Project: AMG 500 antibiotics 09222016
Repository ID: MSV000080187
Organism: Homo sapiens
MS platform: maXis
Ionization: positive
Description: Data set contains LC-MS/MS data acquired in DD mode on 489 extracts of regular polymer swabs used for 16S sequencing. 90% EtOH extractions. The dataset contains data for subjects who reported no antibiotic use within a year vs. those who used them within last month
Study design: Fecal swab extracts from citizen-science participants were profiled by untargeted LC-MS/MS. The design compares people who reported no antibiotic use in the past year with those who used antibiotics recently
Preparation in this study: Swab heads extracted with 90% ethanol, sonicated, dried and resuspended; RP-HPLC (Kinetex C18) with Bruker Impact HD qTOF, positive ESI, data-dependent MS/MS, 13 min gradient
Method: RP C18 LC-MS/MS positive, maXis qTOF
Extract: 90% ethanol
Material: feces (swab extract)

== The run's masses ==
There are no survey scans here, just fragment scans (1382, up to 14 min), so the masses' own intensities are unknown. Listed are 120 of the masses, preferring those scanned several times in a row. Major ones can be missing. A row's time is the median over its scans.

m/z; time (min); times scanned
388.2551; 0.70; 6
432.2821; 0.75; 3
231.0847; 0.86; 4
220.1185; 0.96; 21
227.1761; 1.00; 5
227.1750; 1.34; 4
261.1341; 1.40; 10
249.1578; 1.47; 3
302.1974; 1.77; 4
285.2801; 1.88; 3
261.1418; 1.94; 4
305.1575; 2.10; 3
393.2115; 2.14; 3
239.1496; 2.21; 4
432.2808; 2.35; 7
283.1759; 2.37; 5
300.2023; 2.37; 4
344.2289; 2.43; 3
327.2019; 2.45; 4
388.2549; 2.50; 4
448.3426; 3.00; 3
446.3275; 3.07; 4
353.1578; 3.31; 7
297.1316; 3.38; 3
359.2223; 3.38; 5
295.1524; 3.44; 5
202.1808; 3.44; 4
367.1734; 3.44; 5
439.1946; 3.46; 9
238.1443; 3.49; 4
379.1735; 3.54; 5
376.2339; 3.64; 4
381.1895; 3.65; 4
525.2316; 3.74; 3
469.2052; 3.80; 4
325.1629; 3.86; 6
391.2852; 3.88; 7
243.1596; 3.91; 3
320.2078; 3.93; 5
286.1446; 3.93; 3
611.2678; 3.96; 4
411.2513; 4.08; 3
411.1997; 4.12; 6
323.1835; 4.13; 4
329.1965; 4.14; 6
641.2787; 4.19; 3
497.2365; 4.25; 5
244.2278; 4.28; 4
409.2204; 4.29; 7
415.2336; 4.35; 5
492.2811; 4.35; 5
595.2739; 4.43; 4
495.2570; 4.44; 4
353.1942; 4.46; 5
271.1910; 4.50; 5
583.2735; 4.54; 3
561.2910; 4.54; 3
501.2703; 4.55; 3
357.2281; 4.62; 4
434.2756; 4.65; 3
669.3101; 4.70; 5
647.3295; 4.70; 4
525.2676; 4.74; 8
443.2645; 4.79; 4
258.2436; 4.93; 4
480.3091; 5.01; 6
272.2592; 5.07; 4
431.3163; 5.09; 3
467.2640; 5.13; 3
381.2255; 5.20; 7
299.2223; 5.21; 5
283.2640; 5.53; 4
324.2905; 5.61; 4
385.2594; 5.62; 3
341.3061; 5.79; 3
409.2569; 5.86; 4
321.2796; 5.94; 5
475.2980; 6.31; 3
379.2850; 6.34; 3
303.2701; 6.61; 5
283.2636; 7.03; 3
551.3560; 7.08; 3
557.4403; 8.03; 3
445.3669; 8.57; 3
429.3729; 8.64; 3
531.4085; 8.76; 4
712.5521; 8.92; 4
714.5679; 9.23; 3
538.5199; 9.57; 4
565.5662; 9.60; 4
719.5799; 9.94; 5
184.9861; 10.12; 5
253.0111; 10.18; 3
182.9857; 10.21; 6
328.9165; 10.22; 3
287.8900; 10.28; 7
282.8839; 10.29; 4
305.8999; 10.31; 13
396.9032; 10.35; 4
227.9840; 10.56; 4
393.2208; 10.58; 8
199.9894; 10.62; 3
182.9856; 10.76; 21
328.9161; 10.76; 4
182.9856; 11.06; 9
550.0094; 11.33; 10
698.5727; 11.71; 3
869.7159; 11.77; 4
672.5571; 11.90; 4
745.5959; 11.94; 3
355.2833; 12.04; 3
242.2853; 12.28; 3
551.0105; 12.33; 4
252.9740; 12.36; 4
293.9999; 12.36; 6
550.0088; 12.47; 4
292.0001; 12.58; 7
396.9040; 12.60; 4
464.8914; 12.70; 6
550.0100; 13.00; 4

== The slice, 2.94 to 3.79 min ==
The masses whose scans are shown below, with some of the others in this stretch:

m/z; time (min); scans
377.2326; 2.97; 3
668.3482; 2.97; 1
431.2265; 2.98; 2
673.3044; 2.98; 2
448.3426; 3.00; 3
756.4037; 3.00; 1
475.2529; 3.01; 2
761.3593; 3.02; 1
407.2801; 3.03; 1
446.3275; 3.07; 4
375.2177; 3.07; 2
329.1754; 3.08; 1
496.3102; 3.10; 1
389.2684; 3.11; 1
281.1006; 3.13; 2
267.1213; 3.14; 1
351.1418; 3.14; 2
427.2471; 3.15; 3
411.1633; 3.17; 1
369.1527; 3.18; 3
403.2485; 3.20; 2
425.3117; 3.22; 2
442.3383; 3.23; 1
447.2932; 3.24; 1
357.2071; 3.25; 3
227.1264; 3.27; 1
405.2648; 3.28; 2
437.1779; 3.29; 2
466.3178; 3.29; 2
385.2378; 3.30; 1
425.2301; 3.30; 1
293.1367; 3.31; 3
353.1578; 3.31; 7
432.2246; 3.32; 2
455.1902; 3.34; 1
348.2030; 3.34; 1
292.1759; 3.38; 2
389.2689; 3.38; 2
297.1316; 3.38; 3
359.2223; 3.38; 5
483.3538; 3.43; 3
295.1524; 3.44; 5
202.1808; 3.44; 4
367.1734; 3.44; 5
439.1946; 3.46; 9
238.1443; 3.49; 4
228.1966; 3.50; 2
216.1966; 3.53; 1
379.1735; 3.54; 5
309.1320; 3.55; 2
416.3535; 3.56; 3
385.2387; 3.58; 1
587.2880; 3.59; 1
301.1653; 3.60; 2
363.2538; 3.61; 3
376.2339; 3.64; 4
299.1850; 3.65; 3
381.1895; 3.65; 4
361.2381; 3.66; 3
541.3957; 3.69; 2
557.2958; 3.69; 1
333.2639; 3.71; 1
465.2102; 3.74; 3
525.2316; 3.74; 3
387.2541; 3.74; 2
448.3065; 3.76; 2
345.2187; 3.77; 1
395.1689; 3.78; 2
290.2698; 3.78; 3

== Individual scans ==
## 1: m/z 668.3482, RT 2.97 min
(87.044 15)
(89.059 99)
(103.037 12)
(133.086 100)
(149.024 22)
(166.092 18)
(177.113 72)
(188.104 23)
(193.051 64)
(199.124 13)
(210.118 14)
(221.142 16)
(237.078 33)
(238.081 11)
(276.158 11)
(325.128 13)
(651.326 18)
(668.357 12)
Ion formula probably C30H54NO15+. This scan alone may not settle the call.
Annotated peaks: 325.128 C16H21O7+ | 237.078 C15H11NO2+• | 221.142 C13H19NO2+• | 193.051 C13H7NO+• | 177.113 C8H17O4+ | 149.024 C8H5O3+ | 133.086 C6H13O3+ | 89.059 C4H9O2+ | 87.044 C4H7O2+

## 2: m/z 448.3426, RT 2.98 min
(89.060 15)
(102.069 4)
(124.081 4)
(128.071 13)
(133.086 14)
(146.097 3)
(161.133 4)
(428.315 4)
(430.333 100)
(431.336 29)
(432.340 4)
Ion formula C27H46NO4+; adduct and structure open.
Annotated peaks: 430.333 C27H44NO3+ | 161.133 C12H17+ | 128.071 C6H10NO2+

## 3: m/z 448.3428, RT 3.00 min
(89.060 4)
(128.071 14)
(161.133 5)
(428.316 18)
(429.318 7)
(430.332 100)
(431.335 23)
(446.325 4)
Ion formula C27H46NO4+; adduct and structure open.
Annotated peaks: 430.332 C27H44NO3+ | 161.133 C12H17+ | 128.071 C6H10NO2+

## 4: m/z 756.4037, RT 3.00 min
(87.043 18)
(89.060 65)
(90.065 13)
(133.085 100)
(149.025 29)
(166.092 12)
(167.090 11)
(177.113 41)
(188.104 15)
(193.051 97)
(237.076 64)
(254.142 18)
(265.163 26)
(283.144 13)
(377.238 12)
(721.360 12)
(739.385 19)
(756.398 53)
Fragments with one fitting formula: 89.060 C4H9O2+. Possible markers: 89.060 (polyethylene glycol unit).

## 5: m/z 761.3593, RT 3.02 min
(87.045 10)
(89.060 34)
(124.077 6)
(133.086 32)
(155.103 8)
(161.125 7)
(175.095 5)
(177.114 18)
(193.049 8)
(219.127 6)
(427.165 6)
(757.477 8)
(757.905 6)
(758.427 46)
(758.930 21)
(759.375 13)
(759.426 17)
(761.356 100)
Fragments with one fitting formula: 133.086 C6H13O3+, 89.060 C4H9O2+. Possible markers: 133.086 (polyethylene glycol unit), 89.060 (polyethylene glycol unit).

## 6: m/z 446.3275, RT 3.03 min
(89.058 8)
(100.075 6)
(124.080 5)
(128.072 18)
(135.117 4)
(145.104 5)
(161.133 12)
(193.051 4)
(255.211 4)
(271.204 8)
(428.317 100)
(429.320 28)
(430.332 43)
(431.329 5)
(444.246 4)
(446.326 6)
Ion formula C27H44NO4+; adduct and structure open.
Annotated peaks: 446.326 C27H44NO4+ precursor | 428.317 C27H42NO3+ | 255.211 C19H27+ | 161.133 C12H17+ | 100.075 C5H10NO+

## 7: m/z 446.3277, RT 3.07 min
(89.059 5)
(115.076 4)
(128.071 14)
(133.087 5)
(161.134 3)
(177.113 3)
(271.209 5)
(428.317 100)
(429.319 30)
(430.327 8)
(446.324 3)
Ion formula C27H44NO4+; adduct and structure open. Likely class: Steroids and steroid derivatives.
Annotated peaks: 446.324 C27H44NO4+ precursor | 428.317 C27H42NO3+ | 128.071 C6H10NO2+ | 115.076 C6H11O2+

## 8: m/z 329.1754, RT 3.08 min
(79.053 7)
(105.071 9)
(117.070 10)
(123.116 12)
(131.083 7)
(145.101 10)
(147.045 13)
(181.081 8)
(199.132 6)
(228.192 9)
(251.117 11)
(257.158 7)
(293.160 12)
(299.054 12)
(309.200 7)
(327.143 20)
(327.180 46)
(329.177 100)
Fragments with one fitting formula: 145.101 C11H13+, 117.070 C9H9+.

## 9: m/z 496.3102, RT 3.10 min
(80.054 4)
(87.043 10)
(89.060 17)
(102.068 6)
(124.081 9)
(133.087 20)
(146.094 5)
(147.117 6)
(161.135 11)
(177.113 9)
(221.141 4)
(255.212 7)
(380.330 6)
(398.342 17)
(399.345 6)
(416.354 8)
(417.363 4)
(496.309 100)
Ion formula probably C27H46NO5S+.
Candidates for C27H45NO5S [M+H]+, with the chance of each: 14% CC(C)CCCC(C)C1CCC2C3CC(=NO)C4=CC(OS(=O)(=O)O)CCC4(C)C3CCC12C | 86% other
Annotated peaks: 496.309 C27H46NO5S+ precursor | 398.342 C27H44NO+ | 147.117 C11H15+ | 87.043 C4H7O2+

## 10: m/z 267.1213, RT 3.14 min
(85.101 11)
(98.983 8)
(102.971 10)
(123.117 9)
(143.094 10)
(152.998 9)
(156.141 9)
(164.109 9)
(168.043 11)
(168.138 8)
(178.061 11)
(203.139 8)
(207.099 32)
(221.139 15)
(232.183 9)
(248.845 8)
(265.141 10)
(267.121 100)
Ion formula probably C12H20NaO5+. This scan alone may not settle the call.

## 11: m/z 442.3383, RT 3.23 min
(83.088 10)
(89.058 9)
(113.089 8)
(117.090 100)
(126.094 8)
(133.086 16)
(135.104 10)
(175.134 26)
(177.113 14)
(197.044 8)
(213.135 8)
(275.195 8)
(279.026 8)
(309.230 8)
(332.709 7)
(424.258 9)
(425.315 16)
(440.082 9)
Ion formula probably C21H48NO8+. Another ion of the same compound would help confirm this.
Annotated peaks: 133.086 C6H13O3+ | 117.090 C6H13O2+

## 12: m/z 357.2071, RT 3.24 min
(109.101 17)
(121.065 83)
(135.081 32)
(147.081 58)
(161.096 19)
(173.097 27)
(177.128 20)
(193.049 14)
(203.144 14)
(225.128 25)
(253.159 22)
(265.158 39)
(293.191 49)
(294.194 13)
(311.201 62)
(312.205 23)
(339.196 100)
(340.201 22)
Ion formula C22H29O4+; adduct and structure open. Likely class: Steroids and steroid derivatives.
Annotated peaks: 339.196 C22H27O3+ | 311.201 C21H27O2+ | 265.158 C19H21O+ | 253.159 C18H21O+ | 225.128 C16H17O+ | 203.144 C14H19O+ | 193.049 C10H9O4+ | 177.128 C12H17O+ | 173.097 C12H13O+ | 161.096 C11H13O+ | 147.081 C10H11O+ | 135.081 C9H11O+ | 121.065 C8H9O+ | 109.101 C8H13+

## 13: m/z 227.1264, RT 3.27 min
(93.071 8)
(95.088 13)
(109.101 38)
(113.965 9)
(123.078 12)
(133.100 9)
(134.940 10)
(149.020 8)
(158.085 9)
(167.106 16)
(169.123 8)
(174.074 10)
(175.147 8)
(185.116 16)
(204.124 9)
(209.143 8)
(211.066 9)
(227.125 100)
Mass differences fit C2H2O to 185.116. Fragments with one fitting formula: 109.101 C8H13+.

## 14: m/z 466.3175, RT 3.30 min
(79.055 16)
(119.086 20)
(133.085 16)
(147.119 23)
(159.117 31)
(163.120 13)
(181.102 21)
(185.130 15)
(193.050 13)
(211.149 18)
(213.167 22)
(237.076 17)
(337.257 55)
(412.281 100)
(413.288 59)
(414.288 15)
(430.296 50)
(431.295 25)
C26H44NO6+; most likely C26H43NO6 as [M+H]+. No structure assigned. Likely class: Steroids and steroid derivatives.
Candidates for C26H43NO6 [M+H]+, with the chance of each: 14% glycohyocholic acid, CC(CCC(=O)NCC(=O)O)C1CCC2C3C(O)C(O)C4CC(O)CCC4(C)C3CCC12C | 6% CC(CCC(=O)NCC(=O)O)C1CCC2C3(O)CCC4CC(O)CCC4(C)C3CC(O)C12C | 4% glycocholic acid, CC(CCC(=O)NCC(=O)O)C1CCC2C3C(O)CC4CC(O)CCC4(C)C3CC(O)C12C | 76% other
Annotated peaks: 430.296 C26H40NO4+ | 413.288 C23H41O6+ | 412.281 C23H40O6+• | 237.076 C12H13O5+ | 211.149 C16H19+ | 193.050 C10H9O4+ | 159.117 C12H15+ | 119.086 C9H11+ | 79.055 C6H7+

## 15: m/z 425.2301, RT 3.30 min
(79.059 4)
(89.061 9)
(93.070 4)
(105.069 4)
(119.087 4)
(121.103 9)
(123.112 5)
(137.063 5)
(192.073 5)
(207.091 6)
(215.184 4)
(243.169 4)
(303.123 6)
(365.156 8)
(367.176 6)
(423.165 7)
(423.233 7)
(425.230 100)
Ion formula probably C24H34NaO5+.

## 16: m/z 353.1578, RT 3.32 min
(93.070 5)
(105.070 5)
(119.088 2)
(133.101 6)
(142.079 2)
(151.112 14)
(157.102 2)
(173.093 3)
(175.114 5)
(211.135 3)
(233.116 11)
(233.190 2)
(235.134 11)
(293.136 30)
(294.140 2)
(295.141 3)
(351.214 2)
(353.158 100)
C16H26NaO7+; most likely C16H26O7 as [M+Na]+. No structure assigned.
Annotated peaks: 353.158 C16H26NaO7+ precursor | 293.136 C14H22NaO5+ | 233.116 C14H17O3+ | 173.093 C10H14NaO+ | 157.102 C12H13+ | 151.112 C10H15O+ | 133.101 C10H13+ | 105.070 C8H9+ | 93.070 C7H9+

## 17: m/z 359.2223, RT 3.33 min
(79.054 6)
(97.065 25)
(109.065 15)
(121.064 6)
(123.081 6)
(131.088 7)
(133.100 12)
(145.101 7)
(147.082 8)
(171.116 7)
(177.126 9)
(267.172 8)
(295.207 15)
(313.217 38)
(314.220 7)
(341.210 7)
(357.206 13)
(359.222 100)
C22H31O4+; most likely C22H30O4 as [M+H]+. No structure assigned. Likely class: Steroids and steroid derivatives.
Candidates for C22H30O4 [M+H]+, with the chance of each: 4% CC(=O)C1(OC=O)CCC2C3CCC4=CC(=O)CCC4(C)C3CCC21C | 4% CC1CC2C3CCC4=CC(=O)CCC4(C)C3CCC2(C)C1C(=O)C(=O)O | 3% 3-hydroxy-9-oxo-9,10-seco-23,24-bisnor-1,3,5-cholatrienoate, Cc1ccc(O)cc1CCC1C(=O)CCC2(C)C(C(C)C(=O)O)CCC12 | 3% CC(C(=O)O)C1CCC2C3CCC4=CC(=O)CCC4(C)C3CC(=O)C12C (in silico) | 86% other
Annotated peaks: 359.222 C22H31O4+ precursor | 341.210 C22H29O3+ | 313.217 C21H29O2+ | 171.116 C13H15+ | 145.101 C11H13+ | 133.100 C10H13+ | 123.081 C8H11O+ | 121.064 C8H9O+ | 109.065 C7H9O+ | 97.065 C6H9O+ | 79.054 C6H7+

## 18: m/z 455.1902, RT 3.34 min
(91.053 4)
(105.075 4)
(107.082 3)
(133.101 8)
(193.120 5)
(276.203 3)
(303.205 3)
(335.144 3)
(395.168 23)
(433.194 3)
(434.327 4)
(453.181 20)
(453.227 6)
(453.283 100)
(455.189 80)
Mass differences fit C2H4O2 to 395.168. Fragments with one fitting formula: 133.101 C10H13+.

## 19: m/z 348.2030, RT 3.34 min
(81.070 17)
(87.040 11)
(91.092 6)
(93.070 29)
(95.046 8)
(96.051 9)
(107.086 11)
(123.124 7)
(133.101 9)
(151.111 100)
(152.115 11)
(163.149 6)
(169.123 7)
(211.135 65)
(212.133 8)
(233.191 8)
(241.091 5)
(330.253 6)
Comes out with scan 16, and together they fit one molecule, C16H26O7, as [M+Na]+ there and [M+NH4]+ here. That would make the ion C16H30NO7+.
Candidates for C16H26O7 [M+NH4]+, with the chance of each: 11% Picrocrocin, CC1=C(C=O)C(C)(C)CC(OC2OC(CO)C(O)C(O)C2O)C1 | 89% other
Annotated peaks: 211.135 C15H17N+• | 163.149 C12H19+ | 151.111 C10H15O+ | 133.101 C10H13+ | 107.086 C8H11+ | 93.070 C7H9+ | 81.070 C6H9+

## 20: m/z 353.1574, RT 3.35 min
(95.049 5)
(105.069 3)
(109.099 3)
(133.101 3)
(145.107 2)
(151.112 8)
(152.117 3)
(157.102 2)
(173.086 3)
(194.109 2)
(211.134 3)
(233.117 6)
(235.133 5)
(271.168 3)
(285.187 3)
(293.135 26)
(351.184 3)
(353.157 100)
C16H26NaO7+; most likely C16H26O7 as [M+Na]+. No structure assigned.
Annotated peaks: 353.157 C16H26NaO7+ precursor | 293.135 C14H22NaO5+ | 235.133 C14H19O3+ | 233.117 C14H17O3+ | 151.112 C10H15O+ | 133.101 C10H13+ | 95.049 C6H7O+

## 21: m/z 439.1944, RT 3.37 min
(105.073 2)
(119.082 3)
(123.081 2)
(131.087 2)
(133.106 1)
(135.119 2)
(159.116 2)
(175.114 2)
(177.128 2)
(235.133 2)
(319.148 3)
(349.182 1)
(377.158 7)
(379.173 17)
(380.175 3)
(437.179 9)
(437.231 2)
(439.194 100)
Ion formula C20H32NaO9+; adduct and structure open.
Annotated peaks: 439.194 C20H32NaO9+ precursor | 379.173 C18H28NaO7+ | 377.158 C18H26NaO7+ | 235.133 C14H19O3+ | 177.128 C12H17O+ | 159.116 C12H15+ | 123.081 C8H11O+

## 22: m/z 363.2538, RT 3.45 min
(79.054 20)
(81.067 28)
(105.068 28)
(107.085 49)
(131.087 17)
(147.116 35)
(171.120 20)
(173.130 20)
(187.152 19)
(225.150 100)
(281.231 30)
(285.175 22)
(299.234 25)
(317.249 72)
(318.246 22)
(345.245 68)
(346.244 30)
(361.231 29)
Ion formula C22H35O4+; adduct and structure open. Some main peaks are unassigned, so the spectrum may be mixed.

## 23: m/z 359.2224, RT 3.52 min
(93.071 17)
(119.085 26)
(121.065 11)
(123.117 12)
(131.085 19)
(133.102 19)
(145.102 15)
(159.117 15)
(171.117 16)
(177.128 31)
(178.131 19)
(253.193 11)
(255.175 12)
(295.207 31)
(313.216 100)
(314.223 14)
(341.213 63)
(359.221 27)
C22H31O4+; most likely C22H30O4 as [M+H]+. No structure assigned.
Candidates for C22H30O4 [M+H]+, with the chance of each: 15% CC(=O)C1CCC2C3CCC4=CC(=O)CCC4(C)C3C(OC=O)CC12C | 6% CC(=O)C1CCC2C3CCC4=CC(=O)CC(C(=O)O)C4(C)C3CCC12C | 5% 3-hydroxy-9-oxo-9,10-seco-23,24-bisnor-1,3,5-cholatrienoate, Cc1ccc(O)cc1CCC1C(=O)CCC2(C)C(C(C)C(=O)O)CCC12 | 74% other
Annotated peaks: 359.221 C22H31O4+ precursor | 313.216 C21H29O2+ | 255.175 C18H23O+ | 177.128 C12H17O+ | 171.117 C13H15+ | 159.117 C12H15+ | 145.102 C11H13+ | 131.085 C10H11+ | 123.117 C9H15+ | 121.065 C8H9O+ | 119.085 C9H11+ | 93.071 C7H9+

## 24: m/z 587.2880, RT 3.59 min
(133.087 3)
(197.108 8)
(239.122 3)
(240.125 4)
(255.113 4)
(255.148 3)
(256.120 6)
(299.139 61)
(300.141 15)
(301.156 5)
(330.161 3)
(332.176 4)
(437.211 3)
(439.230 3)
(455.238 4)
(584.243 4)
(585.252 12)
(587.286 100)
C33H39N4O6+; most likely C33H38N4O6 as [M+H]+. No structure assigned.
Candidates for C33H38N4O6 [M+H]+, with the chance of each: 14% CC=C1C(=Cc2[nH]c(C=c3[nH]c(=CC4=NC(=O)C(CC)=C4C)c(C)c3CCC(=O)O)c(CCC(=O)O)c2C)N=C(O)C1C | 5% C=Cc1c(CC2=NC(=O)C(CCC(=O)O)=C2C)[nH]c(Cc2[nH]c(CC3=NC(=O)C(CCC(=O)O)=C3C)c(C)c2CC)c1C | 81% other
Annotated peaks: 587.286 C33H39N4O6+ precursor | 437.211 C30H29O3+ | 332.176 C21H22N3O+ | 330.161 C21H20N3O+ | 299.139 C17H19N2O3+ | 255.113 C15H15N2O2+ | 197.108 C13H13N2+

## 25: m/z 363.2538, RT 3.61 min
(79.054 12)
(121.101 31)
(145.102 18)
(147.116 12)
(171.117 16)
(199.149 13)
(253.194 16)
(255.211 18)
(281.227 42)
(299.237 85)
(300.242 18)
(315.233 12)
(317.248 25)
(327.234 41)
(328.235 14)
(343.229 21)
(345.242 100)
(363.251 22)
C22H35O4+; most likely C22H34O4 as [M+H]+. No structure assigned.
Annotated peaks: 363.251 C22H35O4+ precursor | 345.242 C22H33O3+ | 317.248 C21H33O2+ | 299.237 C21H31O+ | 255.211 C19H27+ | 171.117 C13H15+ | 147.116 C11H15+ | 145.102 C11H13+ | 121.101 C9H13+ | 79.054 C6H7+

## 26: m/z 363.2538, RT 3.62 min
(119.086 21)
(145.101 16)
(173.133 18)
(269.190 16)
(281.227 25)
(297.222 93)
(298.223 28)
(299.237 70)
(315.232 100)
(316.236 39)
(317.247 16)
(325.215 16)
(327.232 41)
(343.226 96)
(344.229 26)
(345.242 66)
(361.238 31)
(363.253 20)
Ion formula C22H35O4+; adduct and structure open.
Annotated peaks: 363.253 C22H35O4+ precursor | 345.242 C22H33O3+ | 327.232 C22H31O2+ | 317.247 C21H33O2+ | 315.232 C21H31O2+ | 299.237 C21H31O+ | 297.222 C21H29O+ | 281.227 C21H29+ | 269.190 C19H25O+ | 173.133 C13H17+ | 145.101 C11H13+ | 119.086 C9H11+

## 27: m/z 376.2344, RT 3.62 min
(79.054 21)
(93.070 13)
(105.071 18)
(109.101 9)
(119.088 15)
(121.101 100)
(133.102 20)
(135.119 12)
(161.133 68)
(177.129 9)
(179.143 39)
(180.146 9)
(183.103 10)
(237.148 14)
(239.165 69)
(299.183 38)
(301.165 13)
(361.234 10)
C18H34NO7+; most likely C18H30O7 as [M+NH4]+. No structure assigned.
Annotated peaks: 301.165 C15H25O6+ | 179.143 C12H19O+ | 161.133 C12H17+ | 133.102 C10H13+ | 121.101 C9H13+ | 109.101 C8H13+ | 105.071 C8H9+ | 93.070 C7H9+ | 79.054 C6H7+

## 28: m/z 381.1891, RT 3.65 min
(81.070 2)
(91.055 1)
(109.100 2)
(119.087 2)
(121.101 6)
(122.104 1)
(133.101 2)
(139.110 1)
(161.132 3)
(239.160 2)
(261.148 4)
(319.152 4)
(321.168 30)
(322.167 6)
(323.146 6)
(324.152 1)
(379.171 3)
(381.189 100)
Comes out with scan 27, and the two masses fit one molecule, C18H30O7, as [M+NH4]+ there and [M+Na]+ here. So this ion is probably C18H30NaO7+.
Candidates for C18H30O7 [M+Na]+, with the chance of each: 18% 2-[6-(2,4-diacetyloxybutyl)-3-methyloxan-2-yl]ethyl acetate, CC(=O)OCCC(CC1CCC(C)C(CCOC(C)=O)O1)OC(C)=O | 82% other
Annotated peaks: 381.189 C18H30NaO7+ precursor | 323.146 C15H24NaO6+ | 321.168 C16H26NaO5+ | 319.152 C16H24NaO5+ | 261.148 C16H21O3+ | 161.132 C12H17+ | 139.110 C7H16NaO+ | 133.101 C10H13+ | 121.101 C9H13+ | 109.100 C8H13+ | 91.055 C7H7+ | 81.070 C6H9+

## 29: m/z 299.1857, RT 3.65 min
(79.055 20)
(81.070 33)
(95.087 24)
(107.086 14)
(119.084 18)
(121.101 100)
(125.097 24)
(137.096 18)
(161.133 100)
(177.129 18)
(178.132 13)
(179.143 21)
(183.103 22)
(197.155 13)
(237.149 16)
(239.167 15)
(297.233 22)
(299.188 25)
Ion formula C16H27O5+; adduct and structure open.
Candidates for C16H26O5 [M+H]+, with the chance of each: 14% COC1OC(OC(C)=O)C23OCCC2C(C)CCC3C1C | 86% other
Annotated peaks: 299.188 C16H27O5+ precursor | 237.149 C14H21O3+ | 197.155 C12H21O2+ | 179.143 C12H19O+ | 161.133 C12H17+ | 137.096 C9H13O+ | 125.097 C8H13O+ | 121.101 C9H13+ | 107.086 C8H11+ | 81.070 C6H9+ | 79.055 C6H7+

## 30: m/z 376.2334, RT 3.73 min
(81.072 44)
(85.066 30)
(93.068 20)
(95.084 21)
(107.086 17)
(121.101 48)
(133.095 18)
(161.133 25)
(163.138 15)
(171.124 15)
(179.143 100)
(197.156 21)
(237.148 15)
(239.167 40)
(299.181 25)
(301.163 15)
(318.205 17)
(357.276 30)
Ion formula probably C18H34NO7+.

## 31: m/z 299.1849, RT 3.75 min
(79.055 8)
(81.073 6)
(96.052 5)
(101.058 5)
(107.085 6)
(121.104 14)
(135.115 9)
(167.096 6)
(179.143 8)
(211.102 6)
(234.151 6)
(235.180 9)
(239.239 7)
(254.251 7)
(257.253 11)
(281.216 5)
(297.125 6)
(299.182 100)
Fragments with one fitting formula: 107.085 C8H11+, 79.055 C6H7+.

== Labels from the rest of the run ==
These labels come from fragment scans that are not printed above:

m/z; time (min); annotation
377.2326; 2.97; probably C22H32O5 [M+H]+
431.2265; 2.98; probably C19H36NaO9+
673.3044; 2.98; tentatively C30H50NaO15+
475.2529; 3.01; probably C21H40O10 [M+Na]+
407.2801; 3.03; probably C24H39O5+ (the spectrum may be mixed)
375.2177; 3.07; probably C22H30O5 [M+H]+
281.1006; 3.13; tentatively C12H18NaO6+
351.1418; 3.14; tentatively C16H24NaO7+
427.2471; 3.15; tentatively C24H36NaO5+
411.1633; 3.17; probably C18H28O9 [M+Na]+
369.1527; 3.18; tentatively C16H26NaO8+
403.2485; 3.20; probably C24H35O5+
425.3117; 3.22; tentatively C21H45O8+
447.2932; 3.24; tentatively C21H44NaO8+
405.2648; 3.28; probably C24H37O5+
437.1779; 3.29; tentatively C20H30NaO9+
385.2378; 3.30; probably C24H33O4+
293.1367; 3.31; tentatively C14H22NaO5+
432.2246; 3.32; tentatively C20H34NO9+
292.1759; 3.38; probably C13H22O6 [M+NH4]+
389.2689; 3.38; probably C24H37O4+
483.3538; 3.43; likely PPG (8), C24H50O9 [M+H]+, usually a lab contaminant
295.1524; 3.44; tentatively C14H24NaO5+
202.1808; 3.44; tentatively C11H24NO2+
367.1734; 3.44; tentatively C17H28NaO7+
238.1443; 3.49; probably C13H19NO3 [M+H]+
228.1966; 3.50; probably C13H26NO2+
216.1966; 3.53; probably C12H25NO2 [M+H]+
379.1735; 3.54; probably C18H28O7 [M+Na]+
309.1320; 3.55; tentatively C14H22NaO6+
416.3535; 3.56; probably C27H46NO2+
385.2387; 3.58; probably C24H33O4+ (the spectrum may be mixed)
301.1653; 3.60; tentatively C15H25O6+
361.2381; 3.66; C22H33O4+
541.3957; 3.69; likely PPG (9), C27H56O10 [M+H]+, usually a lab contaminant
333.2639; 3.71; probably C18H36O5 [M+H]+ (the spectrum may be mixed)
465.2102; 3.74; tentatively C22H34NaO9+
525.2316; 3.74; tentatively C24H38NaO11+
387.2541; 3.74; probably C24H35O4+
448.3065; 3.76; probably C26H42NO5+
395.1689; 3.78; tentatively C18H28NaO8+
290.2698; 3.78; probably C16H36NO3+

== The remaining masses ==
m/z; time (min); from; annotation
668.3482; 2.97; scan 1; tentatively C30H54NO15+
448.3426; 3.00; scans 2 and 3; C27H46NO4+
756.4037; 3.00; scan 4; unassigned
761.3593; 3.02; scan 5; unassigned
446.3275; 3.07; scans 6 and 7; C27H44NO4+
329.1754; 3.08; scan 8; unassigned
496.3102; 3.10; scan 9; tentatively C27H46NO5S+
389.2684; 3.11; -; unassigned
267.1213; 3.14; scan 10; tentatively C12H20NaO5+
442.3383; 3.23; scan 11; tentatively C21H48NO8+
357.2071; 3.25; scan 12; C22H29O4+
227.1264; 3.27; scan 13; unassigned
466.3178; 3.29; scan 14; probably C26H43NO6 [M+H]+
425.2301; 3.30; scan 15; tentatively C24H34NaO5+
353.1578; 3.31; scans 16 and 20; probably C16H26O7 [M+Na]+
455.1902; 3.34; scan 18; unassigned
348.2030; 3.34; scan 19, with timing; probably [M+NH4]+ of the molecule that gives 353.1578 (C16H26O7)
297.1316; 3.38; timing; probably [M+Na]+ of the molecule that gives 292.1759 (C13H22O6)
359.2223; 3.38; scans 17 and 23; probably C22H30O4 [M+H]+
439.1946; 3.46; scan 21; C20H32NaO9+
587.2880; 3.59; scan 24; probably C33H38N4O6 [M+H]+
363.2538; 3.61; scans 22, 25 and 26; probably C22H34O4 [M+H]+
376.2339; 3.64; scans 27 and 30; probably C18H30O7 [M+NH4]+
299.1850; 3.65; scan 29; C16H27O5+
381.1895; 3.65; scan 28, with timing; probably [M+Na]+ of the molecule that gives 376.2339 (C18H30O7)
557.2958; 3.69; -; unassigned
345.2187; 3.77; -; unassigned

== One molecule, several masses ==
- At 3.31 min, 2 masses probably come from one molecule, C16H26O7: 353.1578 [M+Na]+ and 348.2030 [M+NH4]+.
- At 3.38 min, 2 masses probably come from one molecule, C13H22O6: 292.1759 [M+NH4]+ and 297.1316 [M+Na]+.
- At 3.64 min, 2 masses probably come from one molecule, C18H30O7: 376.2339 [M+NH4]+ and 381.1895 [M+Na]+.